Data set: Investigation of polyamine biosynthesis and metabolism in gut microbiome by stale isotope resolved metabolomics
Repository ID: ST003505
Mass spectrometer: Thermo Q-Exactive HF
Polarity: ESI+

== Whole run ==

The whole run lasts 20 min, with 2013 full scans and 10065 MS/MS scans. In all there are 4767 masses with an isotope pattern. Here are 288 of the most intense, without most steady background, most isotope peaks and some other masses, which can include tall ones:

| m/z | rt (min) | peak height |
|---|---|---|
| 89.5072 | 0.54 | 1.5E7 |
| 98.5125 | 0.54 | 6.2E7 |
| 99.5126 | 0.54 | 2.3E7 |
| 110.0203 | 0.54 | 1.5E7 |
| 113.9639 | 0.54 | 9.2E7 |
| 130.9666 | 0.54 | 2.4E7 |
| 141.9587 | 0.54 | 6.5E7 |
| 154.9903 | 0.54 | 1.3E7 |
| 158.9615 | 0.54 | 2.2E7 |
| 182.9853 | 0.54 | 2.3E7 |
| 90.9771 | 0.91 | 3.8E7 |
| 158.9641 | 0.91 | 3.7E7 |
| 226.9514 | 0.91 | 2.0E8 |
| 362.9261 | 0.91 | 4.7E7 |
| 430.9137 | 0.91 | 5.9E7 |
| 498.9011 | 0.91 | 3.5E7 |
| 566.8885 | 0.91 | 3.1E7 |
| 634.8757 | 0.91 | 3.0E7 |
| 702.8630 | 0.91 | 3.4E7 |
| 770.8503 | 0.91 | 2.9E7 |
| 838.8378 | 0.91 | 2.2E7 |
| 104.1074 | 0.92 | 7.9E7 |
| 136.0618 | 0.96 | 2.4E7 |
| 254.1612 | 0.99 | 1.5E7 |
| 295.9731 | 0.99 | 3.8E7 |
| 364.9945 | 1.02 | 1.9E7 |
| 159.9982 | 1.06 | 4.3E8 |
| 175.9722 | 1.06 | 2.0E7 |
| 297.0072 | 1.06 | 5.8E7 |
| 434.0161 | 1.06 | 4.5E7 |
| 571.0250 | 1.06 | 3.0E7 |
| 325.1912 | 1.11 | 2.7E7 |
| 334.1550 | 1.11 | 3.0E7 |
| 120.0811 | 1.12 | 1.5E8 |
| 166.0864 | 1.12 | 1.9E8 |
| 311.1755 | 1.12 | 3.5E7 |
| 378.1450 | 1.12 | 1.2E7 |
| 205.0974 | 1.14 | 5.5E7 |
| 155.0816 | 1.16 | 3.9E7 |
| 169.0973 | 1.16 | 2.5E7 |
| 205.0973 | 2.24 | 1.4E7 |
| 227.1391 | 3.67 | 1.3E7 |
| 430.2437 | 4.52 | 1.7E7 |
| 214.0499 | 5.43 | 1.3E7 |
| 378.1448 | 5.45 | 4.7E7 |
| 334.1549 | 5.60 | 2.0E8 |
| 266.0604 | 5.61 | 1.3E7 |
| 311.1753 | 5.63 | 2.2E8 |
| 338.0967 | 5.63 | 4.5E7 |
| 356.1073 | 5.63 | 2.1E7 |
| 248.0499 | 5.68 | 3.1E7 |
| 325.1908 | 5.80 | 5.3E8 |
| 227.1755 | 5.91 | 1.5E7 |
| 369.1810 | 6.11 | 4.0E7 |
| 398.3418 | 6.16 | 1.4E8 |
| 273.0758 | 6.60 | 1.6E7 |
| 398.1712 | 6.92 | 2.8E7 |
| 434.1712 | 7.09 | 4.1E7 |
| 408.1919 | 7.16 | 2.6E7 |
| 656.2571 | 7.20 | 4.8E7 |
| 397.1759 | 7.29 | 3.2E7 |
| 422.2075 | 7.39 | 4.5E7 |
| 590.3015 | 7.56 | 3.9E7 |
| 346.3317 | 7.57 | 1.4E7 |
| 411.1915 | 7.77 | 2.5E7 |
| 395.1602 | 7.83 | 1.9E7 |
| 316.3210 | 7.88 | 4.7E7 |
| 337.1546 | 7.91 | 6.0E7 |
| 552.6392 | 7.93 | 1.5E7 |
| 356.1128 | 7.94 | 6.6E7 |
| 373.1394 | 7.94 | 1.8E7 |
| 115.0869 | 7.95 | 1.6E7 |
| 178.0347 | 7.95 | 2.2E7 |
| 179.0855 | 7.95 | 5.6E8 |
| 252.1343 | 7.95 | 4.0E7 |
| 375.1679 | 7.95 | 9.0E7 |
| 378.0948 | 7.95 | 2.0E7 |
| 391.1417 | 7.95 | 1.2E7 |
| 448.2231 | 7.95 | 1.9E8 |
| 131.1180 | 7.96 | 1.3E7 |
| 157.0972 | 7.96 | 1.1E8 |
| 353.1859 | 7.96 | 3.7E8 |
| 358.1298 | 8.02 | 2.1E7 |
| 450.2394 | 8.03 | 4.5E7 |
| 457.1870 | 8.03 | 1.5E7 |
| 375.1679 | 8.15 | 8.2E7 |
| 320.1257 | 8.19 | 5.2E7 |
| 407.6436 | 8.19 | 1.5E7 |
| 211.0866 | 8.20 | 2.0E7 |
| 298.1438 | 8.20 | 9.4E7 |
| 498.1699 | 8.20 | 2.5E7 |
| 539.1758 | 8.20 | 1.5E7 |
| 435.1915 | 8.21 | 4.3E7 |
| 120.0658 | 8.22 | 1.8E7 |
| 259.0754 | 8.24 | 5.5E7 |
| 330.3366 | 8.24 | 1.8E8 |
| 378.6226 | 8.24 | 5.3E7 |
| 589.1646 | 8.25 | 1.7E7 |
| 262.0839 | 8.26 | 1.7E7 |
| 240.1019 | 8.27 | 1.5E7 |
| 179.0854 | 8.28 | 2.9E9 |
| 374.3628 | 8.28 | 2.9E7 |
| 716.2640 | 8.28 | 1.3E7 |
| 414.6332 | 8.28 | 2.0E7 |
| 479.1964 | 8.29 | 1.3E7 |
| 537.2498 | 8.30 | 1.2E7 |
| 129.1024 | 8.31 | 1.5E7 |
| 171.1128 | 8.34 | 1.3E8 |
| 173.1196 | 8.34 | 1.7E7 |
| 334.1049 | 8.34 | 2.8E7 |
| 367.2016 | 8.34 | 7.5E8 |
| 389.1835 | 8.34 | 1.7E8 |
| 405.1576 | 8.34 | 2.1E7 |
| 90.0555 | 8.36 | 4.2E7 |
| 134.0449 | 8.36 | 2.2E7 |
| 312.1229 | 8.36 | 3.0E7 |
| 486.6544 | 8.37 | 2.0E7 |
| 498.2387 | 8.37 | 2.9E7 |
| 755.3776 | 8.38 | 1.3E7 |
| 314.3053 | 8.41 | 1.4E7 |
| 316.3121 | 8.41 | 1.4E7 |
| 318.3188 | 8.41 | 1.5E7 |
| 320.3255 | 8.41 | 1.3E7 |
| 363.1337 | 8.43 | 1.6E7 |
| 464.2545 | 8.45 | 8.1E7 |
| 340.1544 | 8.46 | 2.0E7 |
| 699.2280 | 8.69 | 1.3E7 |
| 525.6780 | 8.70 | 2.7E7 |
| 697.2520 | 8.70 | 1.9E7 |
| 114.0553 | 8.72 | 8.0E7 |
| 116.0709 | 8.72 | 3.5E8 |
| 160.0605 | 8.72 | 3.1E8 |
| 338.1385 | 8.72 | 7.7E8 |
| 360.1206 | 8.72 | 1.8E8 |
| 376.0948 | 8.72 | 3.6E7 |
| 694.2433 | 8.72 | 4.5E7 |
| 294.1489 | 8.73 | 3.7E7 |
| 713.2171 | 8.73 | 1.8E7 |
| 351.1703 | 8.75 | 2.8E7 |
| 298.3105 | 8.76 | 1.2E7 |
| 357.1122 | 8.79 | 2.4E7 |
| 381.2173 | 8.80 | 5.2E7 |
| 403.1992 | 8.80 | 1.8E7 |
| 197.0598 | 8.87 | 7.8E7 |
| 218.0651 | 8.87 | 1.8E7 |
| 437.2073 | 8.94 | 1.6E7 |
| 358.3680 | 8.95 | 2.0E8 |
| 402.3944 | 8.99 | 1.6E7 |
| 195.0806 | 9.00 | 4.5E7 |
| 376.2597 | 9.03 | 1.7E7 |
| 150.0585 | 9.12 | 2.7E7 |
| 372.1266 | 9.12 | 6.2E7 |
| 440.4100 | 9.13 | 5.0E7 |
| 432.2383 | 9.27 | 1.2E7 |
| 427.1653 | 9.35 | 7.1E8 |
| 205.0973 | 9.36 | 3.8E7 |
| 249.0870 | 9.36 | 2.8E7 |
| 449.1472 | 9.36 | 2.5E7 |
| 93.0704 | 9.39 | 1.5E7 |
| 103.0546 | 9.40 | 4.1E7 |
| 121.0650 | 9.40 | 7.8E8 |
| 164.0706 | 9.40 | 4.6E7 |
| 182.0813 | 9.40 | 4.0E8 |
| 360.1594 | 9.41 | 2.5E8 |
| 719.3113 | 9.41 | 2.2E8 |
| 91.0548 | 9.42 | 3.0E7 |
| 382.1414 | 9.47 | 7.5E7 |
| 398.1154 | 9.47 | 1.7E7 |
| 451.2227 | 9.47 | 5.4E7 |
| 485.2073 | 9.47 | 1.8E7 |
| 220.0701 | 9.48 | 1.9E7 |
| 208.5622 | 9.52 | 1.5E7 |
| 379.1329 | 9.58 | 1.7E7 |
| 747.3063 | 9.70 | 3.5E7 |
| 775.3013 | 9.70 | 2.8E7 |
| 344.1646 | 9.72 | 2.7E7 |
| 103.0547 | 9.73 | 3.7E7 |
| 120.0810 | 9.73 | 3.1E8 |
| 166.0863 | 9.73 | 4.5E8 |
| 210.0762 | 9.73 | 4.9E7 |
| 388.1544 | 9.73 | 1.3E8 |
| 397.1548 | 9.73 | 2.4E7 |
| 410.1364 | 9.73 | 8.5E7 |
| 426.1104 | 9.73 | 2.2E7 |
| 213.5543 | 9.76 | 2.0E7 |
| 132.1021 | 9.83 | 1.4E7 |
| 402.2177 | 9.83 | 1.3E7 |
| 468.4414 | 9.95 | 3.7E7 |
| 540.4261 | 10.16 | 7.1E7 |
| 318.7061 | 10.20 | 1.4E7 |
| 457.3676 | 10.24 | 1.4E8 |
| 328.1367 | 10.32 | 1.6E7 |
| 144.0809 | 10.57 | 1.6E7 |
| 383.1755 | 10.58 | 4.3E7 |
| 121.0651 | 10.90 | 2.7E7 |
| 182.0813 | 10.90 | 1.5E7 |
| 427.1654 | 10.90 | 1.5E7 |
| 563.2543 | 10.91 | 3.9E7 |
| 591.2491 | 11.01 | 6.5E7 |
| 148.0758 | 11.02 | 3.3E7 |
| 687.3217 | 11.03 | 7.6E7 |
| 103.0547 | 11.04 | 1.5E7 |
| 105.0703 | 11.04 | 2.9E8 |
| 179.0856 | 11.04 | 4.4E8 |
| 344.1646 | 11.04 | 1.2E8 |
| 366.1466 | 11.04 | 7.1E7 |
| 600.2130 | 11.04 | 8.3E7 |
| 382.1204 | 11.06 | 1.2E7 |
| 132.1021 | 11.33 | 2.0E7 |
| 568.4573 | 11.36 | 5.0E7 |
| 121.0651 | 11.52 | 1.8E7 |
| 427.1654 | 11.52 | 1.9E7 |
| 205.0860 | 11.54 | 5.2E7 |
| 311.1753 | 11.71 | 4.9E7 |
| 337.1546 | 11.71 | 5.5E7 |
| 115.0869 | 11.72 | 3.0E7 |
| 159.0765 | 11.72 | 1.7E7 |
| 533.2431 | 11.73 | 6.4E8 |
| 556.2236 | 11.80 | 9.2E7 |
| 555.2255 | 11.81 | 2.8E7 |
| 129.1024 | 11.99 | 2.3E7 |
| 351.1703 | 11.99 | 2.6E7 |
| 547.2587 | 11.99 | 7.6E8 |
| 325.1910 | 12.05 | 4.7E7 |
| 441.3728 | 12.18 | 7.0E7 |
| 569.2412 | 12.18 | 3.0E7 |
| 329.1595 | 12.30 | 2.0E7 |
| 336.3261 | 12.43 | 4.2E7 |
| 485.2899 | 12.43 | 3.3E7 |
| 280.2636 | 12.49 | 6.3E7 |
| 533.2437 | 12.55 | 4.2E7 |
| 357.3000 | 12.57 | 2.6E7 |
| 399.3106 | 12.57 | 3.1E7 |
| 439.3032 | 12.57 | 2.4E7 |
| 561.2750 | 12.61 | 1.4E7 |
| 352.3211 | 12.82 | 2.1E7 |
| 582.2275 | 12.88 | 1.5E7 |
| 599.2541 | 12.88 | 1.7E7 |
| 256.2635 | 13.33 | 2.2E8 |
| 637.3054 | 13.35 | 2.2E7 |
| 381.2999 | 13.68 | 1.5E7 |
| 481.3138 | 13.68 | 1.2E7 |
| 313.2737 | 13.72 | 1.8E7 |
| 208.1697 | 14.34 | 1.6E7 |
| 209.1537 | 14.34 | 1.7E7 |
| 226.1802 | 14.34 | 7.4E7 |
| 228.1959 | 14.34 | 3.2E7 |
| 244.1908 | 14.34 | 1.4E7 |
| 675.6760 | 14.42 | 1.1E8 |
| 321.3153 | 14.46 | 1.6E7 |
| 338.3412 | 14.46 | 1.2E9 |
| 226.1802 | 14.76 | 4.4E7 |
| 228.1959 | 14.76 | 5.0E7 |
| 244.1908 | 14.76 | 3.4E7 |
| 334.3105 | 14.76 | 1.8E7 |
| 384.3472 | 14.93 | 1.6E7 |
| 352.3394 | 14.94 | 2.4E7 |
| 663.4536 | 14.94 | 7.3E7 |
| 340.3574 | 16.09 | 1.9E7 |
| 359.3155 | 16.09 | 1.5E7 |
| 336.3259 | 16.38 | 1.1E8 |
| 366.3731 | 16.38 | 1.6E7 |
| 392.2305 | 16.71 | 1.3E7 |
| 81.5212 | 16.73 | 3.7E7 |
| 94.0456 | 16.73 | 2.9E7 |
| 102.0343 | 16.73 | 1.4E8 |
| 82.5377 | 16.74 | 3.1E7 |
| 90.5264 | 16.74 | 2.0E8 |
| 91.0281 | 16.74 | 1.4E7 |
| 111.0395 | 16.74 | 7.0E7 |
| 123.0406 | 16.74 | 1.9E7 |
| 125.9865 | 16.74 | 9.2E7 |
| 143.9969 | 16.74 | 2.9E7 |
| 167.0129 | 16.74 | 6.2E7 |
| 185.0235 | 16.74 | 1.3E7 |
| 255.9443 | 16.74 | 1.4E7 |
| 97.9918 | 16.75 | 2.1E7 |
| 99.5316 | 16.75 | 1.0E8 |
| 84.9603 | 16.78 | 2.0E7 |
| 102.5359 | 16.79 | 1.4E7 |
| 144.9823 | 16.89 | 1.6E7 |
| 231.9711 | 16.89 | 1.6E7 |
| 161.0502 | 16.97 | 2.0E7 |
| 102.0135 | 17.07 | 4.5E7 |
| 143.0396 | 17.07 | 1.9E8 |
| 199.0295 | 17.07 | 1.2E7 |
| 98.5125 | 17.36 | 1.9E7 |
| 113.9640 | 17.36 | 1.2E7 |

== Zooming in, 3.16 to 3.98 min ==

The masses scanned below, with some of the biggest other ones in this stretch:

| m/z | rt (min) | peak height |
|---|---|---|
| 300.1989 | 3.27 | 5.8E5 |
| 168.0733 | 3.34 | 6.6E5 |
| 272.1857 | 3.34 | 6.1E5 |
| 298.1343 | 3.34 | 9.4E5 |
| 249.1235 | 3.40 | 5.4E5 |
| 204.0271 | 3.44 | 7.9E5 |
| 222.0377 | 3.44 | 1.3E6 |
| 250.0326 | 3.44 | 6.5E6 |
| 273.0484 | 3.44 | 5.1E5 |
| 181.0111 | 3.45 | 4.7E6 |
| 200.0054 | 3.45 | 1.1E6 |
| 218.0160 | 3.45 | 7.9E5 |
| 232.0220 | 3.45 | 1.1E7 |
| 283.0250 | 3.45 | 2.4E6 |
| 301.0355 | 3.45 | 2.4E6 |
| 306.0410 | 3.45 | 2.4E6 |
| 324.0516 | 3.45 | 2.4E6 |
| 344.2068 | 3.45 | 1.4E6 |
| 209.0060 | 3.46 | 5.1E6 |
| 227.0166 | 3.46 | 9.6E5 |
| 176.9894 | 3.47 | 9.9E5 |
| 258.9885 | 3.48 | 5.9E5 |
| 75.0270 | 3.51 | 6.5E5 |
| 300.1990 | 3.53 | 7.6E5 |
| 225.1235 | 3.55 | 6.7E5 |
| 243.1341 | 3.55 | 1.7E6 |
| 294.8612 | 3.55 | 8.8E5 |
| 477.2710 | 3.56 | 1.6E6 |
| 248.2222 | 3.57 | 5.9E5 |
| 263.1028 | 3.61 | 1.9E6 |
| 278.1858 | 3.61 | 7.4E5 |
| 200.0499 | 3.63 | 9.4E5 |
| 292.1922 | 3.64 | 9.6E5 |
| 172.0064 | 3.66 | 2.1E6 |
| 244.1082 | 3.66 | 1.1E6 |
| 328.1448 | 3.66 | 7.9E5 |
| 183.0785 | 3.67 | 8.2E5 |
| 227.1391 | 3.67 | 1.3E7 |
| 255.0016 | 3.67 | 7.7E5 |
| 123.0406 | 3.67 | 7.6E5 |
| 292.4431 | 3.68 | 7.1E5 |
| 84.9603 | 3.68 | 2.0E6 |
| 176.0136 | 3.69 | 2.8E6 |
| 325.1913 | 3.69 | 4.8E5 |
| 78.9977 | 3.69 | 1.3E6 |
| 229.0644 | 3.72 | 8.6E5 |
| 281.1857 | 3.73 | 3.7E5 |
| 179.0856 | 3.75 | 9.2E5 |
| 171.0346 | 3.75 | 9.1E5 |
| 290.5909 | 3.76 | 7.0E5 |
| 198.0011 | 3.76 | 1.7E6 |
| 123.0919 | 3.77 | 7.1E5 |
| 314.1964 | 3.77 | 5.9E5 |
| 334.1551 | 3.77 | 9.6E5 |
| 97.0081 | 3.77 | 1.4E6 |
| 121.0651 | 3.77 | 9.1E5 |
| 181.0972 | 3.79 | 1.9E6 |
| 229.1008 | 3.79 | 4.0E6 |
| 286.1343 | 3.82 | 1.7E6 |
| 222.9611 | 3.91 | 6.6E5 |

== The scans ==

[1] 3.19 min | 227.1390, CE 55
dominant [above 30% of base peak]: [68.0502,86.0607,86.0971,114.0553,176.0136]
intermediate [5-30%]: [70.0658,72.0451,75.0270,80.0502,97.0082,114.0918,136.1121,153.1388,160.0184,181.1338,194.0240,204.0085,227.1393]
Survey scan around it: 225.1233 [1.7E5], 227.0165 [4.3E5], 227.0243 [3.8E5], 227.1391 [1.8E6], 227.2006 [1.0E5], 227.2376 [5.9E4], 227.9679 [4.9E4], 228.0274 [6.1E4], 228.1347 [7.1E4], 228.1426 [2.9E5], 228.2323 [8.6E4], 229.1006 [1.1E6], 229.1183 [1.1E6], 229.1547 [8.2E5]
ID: C11H18N2O3, [M+H]+: cyclo(L-Leu-L-4-Hyp) or an isomer (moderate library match). CC(C)CC1NC(=O)C2CC(O)CN2C1=O.
Peak assignments:
m/z 227.1393 C11H19N2O3+ precursor
m/z 181.1338 C10H17N2O+ loss of CH2O2
m/z 153.1388 C9H17N2+ loss of C2H2O3
m/z 136.1121 C9H14N+ loss of C2H5NO3
m/z 114.0918 C6H12NO+
m/z 114.0553 C5H8NO2+
m/z 86.0971 C5H12N+
m/z 86.0607 C4H8NO+
m/z 80.0502 C5H6N+
m/z 72.0451 C3H6NO+
m/z 70.0658 C4H8N+
m/z 68.0502 C4H6N+

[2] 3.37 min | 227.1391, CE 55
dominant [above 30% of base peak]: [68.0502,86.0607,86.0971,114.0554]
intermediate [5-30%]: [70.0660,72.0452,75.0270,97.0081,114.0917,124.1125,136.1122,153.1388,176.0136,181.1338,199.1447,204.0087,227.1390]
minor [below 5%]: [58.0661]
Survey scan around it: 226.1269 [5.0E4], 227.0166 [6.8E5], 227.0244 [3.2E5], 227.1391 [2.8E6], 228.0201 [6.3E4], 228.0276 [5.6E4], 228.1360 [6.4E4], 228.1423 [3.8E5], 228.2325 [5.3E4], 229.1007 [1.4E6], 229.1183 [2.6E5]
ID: Tentative: cyclo(L-Leu-L-4-Hyp) (C11H18N2O3, [M+H]+), CC(C)CC1NC(=O)C2CC(O)CN2C1=O, or a close isomer.
Peak assignments:
m/z 227.1390 C11H19N2O3+ precursor
m/z 199.1447 C10H19N2O2+ loss of CO
m/z 181.1338 C10H17N2O+ loss of CH2O2
m/z 153.1388 C9H17N2+ loss of C2H2O3
m/z 136.1122 C9H14N+ loss of C2H5NO3
m/z 124.1125 C8H14N+
m/z 114.0917 C6H12NO+
m/z 114.0554 C5H8NO2+
m/z 86.0971 C5H12N+
m/z 86.0607 C4H8NO+
m/z 72.0452 C3H6NO+
m/z 70.0660 C4H8N+
m/z 68.0502 C4H6N+
m/z 58.0661 C3H8N+

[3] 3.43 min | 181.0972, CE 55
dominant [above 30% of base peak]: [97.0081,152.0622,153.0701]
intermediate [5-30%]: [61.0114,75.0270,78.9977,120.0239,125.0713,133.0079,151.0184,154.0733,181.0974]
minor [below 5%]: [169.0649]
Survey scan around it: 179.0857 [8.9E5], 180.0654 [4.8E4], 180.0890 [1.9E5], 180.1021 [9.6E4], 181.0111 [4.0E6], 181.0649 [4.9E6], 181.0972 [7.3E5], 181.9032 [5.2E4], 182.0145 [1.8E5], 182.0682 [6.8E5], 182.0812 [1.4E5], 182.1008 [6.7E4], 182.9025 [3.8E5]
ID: Best ion formula, uncertain: C9H13N2O2+. Some main peaks are unassigned, so the spectrum may be mixed. The spectrum may be mixed.

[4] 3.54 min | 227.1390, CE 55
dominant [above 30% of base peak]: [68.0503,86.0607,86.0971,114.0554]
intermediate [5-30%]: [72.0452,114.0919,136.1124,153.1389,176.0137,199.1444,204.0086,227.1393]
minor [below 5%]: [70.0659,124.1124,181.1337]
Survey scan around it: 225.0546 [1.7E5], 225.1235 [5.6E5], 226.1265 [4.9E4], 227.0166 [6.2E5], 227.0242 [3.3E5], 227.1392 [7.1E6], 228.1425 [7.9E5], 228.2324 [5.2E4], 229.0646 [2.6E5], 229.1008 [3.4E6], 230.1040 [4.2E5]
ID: Level 3: C11H18N2O3 | [M+H]+ | cyclo(L-Leu-L-4-Hyp) or isomer | CC(C)CC1NC(=O)C2CC(O)CN2C1=O.
Peak assignments:
m/z 227.1393 C11H19N2O3+ precursor
m/z 199.1444 C10H19N2O2+ loss of CO
m/z 181.1337 C10H17N2O+ loss of CH2O2
m/z 153.1389 C9H17N2+ loss of C2H2O3
m/z 136.1124 C9H14N+ loss of C2H5NO3
m/z 124.1124 C8H14N+
m/z 114.0919 C6H12NO+
m/z 114.0554 C5H8NO2+
m/z 86.0971 C5H12N+
m/z 86.0607 C4H8NO+
m/z 72.0452 C3H6NO+
m/z 70.0659 C4H8N+
m/z 68.0503 C4H6N+

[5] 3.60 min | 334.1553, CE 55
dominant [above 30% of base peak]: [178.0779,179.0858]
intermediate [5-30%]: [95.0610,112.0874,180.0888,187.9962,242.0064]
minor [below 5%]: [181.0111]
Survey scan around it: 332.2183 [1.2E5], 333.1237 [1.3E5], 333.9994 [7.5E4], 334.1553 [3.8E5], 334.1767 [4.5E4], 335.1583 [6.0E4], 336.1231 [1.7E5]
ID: C20H20N3O2+; most likely C20H19N3O2 as [M+H]+. No structure assigned.
Peak assignments:
m/z 179.0858 C14H11+
m/z 178.0779 C14H10+•
m/z 112.0874 C5H10N3+
m/z 95.0610 C5H7N2+

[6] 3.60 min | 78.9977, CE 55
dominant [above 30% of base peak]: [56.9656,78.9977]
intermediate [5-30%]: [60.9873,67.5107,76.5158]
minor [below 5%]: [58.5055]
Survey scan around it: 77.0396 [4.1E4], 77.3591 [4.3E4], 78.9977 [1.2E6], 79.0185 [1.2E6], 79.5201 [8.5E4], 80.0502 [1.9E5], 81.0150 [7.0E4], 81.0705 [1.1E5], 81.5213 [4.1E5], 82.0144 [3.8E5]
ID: Likely inorganic or metal-containing ion. The spectrum may be mixed.

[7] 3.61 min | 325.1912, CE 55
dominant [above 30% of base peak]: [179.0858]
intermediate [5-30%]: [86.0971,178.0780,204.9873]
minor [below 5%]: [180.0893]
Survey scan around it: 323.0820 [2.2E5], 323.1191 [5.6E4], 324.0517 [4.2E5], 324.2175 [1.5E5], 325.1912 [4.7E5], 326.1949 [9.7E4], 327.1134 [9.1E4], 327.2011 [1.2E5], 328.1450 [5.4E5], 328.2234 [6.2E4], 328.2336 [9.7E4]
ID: The ion is C20H25N2O2+.
Peak assignments:
m/z 179.0858 C14H11+
m/z 178.0780 C14H10+•
m/z 86.0971 C5H12N+

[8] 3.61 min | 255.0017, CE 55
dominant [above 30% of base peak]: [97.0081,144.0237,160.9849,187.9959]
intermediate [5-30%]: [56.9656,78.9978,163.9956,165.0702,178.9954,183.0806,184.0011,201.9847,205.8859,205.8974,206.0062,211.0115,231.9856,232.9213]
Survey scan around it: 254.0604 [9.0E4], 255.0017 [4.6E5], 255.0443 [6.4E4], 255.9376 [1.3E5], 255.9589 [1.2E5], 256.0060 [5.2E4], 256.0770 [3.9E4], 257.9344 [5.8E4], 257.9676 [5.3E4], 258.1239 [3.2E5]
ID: Precursor loses CO2 to 211.0115.

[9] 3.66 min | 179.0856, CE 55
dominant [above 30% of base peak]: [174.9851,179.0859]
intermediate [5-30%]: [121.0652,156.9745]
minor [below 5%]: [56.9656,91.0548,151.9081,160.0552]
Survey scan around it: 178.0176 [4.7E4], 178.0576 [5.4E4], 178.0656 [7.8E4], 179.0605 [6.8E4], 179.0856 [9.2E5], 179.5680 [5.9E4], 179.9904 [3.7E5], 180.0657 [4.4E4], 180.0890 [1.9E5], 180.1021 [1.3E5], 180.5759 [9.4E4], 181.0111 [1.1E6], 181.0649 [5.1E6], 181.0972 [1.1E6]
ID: Best ion formula, uncertain: C14H11+. Possibly formed in the source.

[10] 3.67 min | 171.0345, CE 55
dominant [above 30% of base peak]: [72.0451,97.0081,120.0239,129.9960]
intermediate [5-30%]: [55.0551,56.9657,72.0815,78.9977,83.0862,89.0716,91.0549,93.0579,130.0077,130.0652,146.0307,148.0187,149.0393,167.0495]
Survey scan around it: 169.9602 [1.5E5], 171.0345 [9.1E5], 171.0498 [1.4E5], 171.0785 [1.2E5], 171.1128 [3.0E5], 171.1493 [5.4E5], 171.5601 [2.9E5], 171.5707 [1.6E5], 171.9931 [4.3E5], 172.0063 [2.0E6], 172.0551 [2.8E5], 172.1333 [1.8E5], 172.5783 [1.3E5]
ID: Low-mass fragments fit 91.0549 C7H7+. The spectrum may be mixed.

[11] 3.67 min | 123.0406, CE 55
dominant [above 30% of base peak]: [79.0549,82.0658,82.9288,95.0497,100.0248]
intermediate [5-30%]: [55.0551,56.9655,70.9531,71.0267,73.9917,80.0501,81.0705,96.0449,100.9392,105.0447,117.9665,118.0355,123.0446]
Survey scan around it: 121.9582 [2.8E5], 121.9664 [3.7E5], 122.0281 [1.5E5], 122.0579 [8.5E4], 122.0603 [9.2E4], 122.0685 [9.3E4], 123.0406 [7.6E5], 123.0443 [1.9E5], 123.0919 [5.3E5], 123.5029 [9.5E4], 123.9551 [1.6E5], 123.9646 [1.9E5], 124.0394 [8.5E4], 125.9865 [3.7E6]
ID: Not annotated. The spectrum may be mixed.

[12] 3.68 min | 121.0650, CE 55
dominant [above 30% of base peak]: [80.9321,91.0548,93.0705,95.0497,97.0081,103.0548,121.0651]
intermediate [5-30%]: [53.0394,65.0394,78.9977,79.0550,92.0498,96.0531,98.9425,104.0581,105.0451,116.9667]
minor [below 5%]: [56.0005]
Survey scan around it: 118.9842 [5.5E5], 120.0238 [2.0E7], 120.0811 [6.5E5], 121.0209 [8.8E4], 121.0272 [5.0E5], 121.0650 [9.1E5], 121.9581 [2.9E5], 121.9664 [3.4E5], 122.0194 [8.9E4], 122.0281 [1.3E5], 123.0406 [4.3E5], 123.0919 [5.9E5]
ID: The ion is C8H9O+.
Peak assignments:
m/z 121.0651 C8H9O+ precursor
m/z 103.0548 C8H7+ loss of H2O
m/z 95.0497 C6H7O+ loss of C2H2
m/z 93.0705 C7H9+ loss of CO
m/z 91.0548 C7H7+ loss of CH2O
m/z 79.0550 C6H7+ loss of C2H2O
m/z 65.0394 C5H5+ loss of C3H4O
m/z 53.0394 C4H5+ loss of C4H4O

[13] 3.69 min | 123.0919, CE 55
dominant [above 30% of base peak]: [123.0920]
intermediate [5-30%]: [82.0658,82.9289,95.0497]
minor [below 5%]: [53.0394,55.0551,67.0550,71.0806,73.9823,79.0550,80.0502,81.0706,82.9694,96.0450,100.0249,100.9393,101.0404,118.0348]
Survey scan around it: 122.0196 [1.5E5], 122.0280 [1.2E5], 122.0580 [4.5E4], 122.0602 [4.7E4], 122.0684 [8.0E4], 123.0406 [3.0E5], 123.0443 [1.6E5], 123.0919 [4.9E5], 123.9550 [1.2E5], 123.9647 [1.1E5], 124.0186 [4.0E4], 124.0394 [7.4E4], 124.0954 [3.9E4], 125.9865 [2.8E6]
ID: Best ion formula, uncertain: C7H11N2+. This spectrum alone may not be enough to confirm it.

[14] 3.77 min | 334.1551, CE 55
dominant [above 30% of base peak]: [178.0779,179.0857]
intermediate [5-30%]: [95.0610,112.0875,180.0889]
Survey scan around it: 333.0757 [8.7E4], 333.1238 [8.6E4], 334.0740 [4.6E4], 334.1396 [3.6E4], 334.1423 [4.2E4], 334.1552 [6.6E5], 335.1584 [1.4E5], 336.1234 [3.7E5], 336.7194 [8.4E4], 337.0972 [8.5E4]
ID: C20H20N3O2+; most likely C20H19N3O2 as [M+H]+. No structure assigned. Class: Fluorenes.
Peak assignments:
m/z 179.0857 C14H11+
m/z 178.0779 C14H10+•
m/z 112.0875 C5H10N3+
m/z 95.0610 C5H7N2+

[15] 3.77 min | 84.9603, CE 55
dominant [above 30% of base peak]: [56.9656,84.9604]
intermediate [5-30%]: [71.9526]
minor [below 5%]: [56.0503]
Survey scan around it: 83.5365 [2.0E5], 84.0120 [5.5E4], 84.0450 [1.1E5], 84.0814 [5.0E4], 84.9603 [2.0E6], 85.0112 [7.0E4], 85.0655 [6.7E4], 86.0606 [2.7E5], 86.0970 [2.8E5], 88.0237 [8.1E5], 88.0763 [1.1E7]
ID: Likely inorganic or metal-containing ion.

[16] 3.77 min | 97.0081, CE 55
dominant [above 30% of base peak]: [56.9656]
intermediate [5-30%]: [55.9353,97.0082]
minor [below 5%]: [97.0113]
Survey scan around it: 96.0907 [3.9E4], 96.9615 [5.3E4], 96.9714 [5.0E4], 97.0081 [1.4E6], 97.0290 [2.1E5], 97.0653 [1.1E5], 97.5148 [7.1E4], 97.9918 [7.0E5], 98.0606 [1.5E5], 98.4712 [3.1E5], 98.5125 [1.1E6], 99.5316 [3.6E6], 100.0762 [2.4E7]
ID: Likely inorganic or metal-containing ion.

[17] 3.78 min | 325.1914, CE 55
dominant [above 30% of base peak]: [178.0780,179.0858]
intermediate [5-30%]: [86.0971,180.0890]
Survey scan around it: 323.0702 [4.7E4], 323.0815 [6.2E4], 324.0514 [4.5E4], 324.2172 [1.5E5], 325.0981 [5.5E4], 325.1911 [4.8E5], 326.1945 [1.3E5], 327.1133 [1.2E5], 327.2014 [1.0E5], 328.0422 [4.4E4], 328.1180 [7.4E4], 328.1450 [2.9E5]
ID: The ion is C20H25N2O2+.
Peak assignments:
m/z 179.0858 C14H11+
m/z 178.0780 C14H10+•
m/z 86.0971 C5H12N+

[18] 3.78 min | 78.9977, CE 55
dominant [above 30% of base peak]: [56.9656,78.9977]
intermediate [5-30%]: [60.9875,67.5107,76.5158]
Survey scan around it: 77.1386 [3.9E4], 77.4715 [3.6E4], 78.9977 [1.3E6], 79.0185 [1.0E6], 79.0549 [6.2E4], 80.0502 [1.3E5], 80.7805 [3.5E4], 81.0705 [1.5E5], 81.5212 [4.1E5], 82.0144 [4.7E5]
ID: Likely inorganic or metal-containing ion.

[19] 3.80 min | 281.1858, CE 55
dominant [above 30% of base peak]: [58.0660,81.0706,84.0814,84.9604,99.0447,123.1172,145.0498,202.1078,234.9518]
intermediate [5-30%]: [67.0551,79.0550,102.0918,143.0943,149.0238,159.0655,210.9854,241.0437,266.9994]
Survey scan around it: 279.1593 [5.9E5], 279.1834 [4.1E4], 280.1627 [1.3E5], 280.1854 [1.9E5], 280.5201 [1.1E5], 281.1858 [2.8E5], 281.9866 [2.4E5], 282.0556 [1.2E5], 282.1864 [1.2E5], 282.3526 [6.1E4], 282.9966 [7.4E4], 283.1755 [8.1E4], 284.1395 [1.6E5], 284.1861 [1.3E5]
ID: Low-mass fragments fit 123.1172 C9H15+, 102.0918 C5H12NO+, 99.0447 C5H7O2+, 84.0814 C5H10N+, 81.0706 C6H9+, 79.0550 C6H7+.

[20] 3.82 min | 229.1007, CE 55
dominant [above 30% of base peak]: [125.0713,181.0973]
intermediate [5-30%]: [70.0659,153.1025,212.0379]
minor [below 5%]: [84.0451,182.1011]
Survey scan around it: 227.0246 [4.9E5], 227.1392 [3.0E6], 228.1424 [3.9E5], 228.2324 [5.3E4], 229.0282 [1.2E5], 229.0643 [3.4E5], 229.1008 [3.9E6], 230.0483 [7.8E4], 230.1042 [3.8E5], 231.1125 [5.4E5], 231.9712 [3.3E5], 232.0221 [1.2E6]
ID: Tentatively cyclo(methionylpropyl), CSCCC1NC(=O)C2CCCN2C1=O or a related isomer (C10H16N2O2S, [M+H]+).
Peak assignments:
m/z 181.0973 C9H13N2O2+ loss of CH4S
m/z 153.1025 C8H13N2O+ loss of C2H4OS
m/z 125.0713 C6H9N2O+
m/z 84.0451 C4H6NO+
m/z 70.0659 C4H8N+

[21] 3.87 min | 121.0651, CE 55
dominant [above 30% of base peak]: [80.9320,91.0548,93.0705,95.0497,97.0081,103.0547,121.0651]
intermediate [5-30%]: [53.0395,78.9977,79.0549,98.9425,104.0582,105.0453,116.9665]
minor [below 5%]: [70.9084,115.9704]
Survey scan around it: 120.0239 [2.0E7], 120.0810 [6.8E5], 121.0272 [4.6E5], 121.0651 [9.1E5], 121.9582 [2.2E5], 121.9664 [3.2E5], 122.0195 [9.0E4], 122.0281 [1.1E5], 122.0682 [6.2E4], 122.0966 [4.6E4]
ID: The ion is C8H9O+. Class: Benzene and substituted derivatives.
Peak assignments:
m/z 121.0651 C8H9O+ precursor
m/z 103.0547 C8H7+ loss of H2O
m/z 95.0497 C6H7O+ loss of C2H2
m/z 93.0705 C7H9+ loss of CO
m/z 91.0548 C7H7+ loss of CH2O
m/z 79.0549 C6H7+ loss of C2H2O
m/z 53.0395 C4H5+ loss of C4H4O

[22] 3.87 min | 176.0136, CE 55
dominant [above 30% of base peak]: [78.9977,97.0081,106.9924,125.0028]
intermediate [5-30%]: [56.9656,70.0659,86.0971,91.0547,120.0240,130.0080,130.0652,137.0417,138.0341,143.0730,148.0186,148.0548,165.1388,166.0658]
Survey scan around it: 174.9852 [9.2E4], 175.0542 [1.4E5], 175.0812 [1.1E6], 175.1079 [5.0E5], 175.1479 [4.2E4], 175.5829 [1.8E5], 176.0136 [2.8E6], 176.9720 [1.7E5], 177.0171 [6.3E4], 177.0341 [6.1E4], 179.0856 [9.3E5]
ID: Precursor loses CO to 148.0186.

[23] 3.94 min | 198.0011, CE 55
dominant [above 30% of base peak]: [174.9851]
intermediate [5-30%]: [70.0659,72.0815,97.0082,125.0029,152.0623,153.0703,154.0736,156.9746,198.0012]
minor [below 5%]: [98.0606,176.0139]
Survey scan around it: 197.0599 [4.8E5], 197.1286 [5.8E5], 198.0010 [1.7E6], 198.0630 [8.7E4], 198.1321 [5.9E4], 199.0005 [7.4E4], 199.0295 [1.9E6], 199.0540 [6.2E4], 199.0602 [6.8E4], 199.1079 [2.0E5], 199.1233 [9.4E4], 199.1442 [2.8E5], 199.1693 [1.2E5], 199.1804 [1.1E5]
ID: No confident match or formula.

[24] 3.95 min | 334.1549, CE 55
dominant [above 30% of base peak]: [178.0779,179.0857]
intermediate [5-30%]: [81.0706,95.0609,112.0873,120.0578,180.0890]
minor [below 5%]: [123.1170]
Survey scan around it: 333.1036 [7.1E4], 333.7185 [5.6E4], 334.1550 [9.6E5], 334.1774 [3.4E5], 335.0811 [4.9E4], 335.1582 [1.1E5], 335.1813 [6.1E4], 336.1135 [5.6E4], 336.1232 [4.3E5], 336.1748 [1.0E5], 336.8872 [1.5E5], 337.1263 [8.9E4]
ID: C20H20N3O2+; most likely C20H19N3O2 as [M+H]+. No structure assigned.
Peak assignments:
m/z 179.0857 C14H11+
m/z 178.0779 C14H10+•
m/z 120.0578 C8H8O+•
m/z 112.0873 C5H10N3+
m/z 95.0609 C5H7N2+
m/z 81.0706 C6H9+

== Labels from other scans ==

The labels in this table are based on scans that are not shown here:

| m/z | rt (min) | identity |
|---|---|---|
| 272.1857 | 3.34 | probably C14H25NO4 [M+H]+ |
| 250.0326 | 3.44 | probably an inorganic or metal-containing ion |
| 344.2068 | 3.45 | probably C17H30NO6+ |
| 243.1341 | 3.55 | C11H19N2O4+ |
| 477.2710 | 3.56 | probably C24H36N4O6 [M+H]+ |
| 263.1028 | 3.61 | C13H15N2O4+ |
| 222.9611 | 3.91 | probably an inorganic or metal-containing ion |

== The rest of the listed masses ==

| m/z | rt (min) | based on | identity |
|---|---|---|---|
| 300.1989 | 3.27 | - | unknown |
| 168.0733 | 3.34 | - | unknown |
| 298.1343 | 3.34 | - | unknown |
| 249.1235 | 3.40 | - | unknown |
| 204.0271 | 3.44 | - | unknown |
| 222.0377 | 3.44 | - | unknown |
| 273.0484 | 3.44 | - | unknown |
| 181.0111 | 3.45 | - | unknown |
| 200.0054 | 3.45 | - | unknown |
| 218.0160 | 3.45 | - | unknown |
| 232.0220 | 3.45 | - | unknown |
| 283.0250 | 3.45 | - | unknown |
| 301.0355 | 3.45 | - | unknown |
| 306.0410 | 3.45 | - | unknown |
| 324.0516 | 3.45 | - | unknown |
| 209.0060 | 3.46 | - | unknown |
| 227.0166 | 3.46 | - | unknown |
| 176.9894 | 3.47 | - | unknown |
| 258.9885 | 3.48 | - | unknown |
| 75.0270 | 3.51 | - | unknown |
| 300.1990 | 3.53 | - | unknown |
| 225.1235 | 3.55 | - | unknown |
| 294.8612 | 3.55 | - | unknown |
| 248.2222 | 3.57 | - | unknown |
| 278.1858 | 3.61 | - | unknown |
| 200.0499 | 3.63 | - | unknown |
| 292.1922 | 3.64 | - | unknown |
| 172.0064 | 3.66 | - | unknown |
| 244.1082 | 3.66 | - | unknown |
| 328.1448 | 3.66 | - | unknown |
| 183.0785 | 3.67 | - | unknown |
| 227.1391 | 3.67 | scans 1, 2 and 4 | tentatively cyclo(L-Leu-L-4-Hyp) or an isomer, C11H18N2O3 [M+H]+ |
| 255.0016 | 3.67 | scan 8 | unknown |
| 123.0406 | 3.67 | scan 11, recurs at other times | unknown (perhaps background, or a peak's tail) |
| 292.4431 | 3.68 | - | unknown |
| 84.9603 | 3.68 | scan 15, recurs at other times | probably an inorganic or metal-containing ion (perhaps background, or a peak's tail) |
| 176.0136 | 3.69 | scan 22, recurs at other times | unknown (perhaps background, or a peak's tail) |
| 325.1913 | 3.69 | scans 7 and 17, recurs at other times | C20H25N2O2+ (perhaps background, or a peak's tail) |
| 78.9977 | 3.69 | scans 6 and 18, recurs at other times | probably an inorganic or metal-containing ion (perhaps background, or a peak's tail) |
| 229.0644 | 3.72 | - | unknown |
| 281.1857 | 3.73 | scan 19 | unknown |
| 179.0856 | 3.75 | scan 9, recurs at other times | tentatively C14H11+ (perhaps background, or a peak's tail) |
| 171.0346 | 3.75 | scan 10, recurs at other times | unknown (perhaps background, or a peak's tail) |
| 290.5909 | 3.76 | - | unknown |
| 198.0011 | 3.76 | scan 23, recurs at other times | unknown (perhaps background, or a peak's tail) |
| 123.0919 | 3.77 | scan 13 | tentatively C7H11N2+ |
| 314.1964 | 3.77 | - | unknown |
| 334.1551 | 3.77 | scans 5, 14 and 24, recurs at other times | probably C20H19N3O2 [M+H]+ (perhaps background, or a peak's tail) |
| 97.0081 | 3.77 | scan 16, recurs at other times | probably an inorganic or metal-containing ion (perhaps background, or a peak's tail) |
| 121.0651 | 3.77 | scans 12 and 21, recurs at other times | C8H9O+ (perhaps background, or a peak's tail) |
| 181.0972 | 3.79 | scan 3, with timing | C9H13N2O2+, probably an in-source fragment of the molecule that gives 229.1008 (tentatively cyclo(methionylpropyl) or an isomer) |
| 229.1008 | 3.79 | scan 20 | tentatively cyclo(methionylpropyl) or an isomer, C10H16N2O2S [M+H]+ |
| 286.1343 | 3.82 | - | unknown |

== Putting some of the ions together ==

- At 3.79 min, 2 masses probably come from one molecule, tentatively cyclo(methionylpropyl) or an isomer (C10H16N2O2S): 229.1008 [M+H]+ and 181.0972 fragment.